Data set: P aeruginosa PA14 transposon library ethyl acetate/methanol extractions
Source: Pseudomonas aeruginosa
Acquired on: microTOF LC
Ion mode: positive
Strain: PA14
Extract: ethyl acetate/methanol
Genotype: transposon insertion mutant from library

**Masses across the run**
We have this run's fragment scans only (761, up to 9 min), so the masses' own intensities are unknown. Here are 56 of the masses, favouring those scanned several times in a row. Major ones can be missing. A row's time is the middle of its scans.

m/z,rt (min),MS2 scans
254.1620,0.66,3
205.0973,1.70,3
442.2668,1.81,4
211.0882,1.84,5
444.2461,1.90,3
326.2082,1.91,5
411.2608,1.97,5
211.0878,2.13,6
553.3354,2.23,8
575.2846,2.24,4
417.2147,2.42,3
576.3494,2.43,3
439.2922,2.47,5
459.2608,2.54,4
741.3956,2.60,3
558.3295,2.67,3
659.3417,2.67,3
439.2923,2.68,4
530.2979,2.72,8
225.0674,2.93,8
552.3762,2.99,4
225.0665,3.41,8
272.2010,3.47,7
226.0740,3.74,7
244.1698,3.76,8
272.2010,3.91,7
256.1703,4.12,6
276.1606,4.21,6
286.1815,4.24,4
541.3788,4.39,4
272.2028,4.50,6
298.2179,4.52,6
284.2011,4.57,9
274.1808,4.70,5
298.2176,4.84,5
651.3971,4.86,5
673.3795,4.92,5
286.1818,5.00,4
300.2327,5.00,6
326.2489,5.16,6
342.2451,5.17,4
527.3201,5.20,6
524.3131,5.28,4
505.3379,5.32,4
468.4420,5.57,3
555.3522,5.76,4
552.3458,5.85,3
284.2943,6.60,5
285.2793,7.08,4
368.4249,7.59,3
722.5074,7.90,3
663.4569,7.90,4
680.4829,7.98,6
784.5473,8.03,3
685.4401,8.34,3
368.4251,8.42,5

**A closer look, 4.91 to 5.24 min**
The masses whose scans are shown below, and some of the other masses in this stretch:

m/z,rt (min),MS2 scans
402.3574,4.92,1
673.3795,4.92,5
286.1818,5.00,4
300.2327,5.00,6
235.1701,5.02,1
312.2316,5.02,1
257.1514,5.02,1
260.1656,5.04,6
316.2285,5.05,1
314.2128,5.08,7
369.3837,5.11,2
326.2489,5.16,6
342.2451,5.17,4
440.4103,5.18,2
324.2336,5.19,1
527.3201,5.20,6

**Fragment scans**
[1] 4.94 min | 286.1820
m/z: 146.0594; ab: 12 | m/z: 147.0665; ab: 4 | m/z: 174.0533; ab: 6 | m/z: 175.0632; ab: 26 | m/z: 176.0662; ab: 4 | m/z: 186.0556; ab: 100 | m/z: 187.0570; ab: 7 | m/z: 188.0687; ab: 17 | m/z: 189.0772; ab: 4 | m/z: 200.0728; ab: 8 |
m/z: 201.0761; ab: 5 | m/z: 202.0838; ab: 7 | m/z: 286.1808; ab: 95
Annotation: Probably not a sample metabolite as such: calcium adduct ion, CaC15H29NNa+.

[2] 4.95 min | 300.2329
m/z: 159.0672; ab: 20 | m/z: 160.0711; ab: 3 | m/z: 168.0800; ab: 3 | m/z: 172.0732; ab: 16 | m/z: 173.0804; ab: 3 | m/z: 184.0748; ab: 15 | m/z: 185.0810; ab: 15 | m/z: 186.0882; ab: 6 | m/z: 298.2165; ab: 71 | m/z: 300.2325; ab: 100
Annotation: Ion formula C20H30NO+; adduct and structure open.

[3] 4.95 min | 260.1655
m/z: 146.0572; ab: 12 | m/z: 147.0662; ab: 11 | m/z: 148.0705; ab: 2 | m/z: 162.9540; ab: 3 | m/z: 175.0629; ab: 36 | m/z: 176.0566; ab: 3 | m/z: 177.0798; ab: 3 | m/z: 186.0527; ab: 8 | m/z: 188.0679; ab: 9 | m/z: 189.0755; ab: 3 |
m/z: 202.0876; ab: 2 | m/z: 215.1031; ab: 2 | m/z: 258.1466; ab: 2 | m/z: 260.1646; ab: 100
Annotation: Likely formula C16H21NO2 ([M+H]+, ion C16H22NO2+).
Assigned peaks:
- 260.1646 precursor
- 202.0876 C12H12NO2+
- 188.0679 C11H10NO2+
Ranked candidates for C16H21NO2 [M+H]+:
- 0.38 2-heptyl-3-hydroxy-4(1H)-Quinolone, CCCCCCCc1nc2ccccc2c(O)c1O
- 0.62 something else

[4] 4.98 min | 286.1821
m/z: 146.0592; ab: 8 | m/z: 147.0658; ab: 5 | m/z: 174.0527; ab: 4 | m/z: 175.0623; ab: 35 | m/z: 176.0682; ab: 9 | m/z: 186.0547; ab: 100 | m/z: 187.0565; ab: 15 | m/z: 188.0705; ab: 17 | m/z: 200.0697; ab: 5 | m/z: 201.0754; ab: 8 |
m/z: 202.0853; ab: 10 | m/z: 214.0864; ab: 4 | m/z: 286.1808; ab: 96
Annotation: Probably not a sample metabolite as such: calcium adduct ion, CaC15H29NNa+.

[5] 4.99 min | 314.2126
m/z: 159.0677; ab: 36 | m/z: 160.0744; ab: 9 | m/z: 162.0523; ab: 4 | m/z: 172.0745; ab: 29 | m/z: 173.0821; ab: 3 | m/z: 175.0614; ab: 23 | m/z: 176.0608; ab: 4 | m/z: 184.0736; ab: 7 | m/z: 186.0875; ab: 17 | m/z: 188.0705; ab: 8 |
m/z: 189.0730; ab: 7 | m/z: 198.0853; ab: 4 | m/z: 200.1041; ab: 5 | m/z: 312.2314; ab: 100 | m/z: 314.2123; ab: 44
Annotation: Tentative composition C20H28NO2+. A better scan would help confirm this.

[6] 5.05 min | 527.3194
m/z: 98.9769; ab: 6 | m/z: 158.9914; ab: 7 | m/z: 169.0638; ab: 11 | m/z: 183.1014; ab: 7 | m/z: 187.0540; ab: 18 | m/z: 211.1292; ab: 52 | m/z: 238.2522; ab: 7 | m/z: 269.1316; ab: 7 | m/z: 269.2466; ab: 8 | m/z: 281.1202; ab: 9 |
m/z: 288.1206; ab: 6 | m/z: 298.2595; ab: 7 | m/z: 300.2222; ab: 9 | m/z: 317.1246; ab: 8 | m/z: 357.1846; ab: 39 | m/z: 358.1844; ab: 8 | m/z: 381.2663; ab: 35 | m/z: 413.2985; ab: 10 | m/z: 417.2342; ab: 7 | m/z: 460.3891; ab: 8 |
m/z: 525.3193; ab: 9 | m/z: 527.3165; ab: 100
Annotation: Tentatively Rha-C10-C10, CCCCCCCC(CC(=O)O)OC(=O)CC(CCCCCCC)OC1OC(C)C(O)C(O)C1O or a related isomer (C26H48O9, [M+Na]+).
Assigned peaks:
- 527.3165 precursor
- 381.2663 C22H37O5+
- 357.1846 C16H30NaO7+
- 317.1246 C14H21O8+
- 281.1202 C11H21O8+
- 269.2466 C17H33O2+
- 211.1292 C10H20NaO3+
- 183.1014 C10H15O3+
- 158.9914 C5H3O6+

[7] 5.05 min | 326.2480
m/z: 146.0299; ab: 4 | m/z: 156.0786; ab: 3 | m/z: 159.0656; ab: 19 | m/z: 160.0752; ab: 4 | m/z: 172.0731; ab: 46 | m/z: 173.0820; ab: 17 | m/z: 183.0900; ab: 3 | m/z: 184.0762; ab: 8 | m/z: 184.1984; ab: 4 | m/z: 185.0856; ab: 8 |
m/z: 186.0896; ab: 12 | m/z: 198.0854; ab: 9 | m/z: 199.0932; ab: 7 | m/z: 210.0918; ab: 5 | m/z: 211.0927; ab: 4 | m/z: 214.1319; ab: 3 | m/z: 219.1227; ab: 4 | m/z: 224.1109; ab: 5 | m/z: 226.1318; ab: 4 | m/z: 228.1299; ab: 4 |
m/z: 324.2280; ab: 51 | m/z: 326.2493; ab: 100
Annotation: Tentative composition C22H32NO+. A better scan would help confirm this.
Assigned peaks:
- 326.2493 precursor
- 186.0896 C12H12NO+
- 184.0762 C12H10NO+
- 172.0731 C11H10NO+
- 160.0752 C10H10NO+
- 156.0786 C11H10N+
Ranked candidates for C22H31NO [M+H]+:
- 0.09 3-[(E)-dodec-1-enyl]-2-methyl-1H-quinolin-4-one, CCCCCCCCCCC=Cc1c(C)[nH]c2ccccc2c1=O
- 0.04 2-[(E)-tridec-4-enyl]-1H-quinolin-4-one, CCCCCCCCC=CCCCc1cc(=O)c2ccccc2[nH]1
- 0.03 2-[(Z)-dodec-5-enyl]-1-methylquinolin-4-one, CCCCCCC=CCCCCc1cc(=O)c2ccccc2n1C
- 0.03 2-[(E)-dodec-1-enyl]-1-methylquinolin-4-one, CCCCCCCCCCC=Cc1cc(=O)c2ccccc2n1C
- 0.81 something else

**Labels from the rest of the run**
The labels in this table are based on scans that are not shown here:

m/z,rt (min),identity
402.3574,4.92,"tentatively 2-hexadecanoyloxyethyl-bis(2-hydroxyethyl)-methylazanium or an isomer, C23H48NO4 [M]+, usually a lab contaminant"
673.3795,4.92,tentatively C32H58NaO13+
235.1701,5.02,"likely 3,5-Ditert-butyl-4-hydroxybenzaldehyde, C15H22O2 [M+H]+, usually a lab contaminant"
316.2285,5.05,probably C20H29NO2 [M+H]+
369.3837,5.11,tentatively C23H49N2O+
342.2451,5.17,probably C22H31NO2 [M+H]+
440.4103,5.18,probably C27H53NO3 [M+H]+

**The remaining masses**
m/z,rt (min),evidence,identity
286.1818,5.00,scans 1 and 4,probably a calcium adduct ion
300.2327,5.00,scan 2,probably C20H30NO+
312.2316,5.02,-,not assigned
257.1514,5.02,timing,"probably [M+Na]+ of the molecule that gives 235.1701 (likely 3,5-Ditert-butyl-4-hydroxybenzaldehyde), usually a lab contaminant"
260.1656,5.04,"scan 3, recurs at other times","probably C16H21NO2 [M+H]+ (perhaps background, or a peak's tail)"
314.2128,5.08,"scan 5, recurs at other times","tentatively C20H28NO2+ (perhaps background, or a peak's tail)"
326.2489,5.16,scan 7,tentatively C22H32NO+
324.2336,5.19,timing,probably [M+H-H2O]+ of the molecule that gives 342.2451 (C22H31NO2)
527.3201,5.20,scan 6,"tentatively Rha-C10-C10 or an isomer, C26H48O9 [M+Na]+"

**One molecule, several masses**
- At 5.02 min, 2 masses probably come from one molecule, likely 3,5-Ditert-butyl-4-hydroxybenzaldehyde (C15H22O2), usually a lab contaminant: 235.1701 [M+H]+ and 257.1514 [M+Na]+.
- At 5.17 min, 2 masses probably come from one molecule, C22H31NO2: 342.2451 [M+H]+ and 324.2336 [M+H-H2O]+.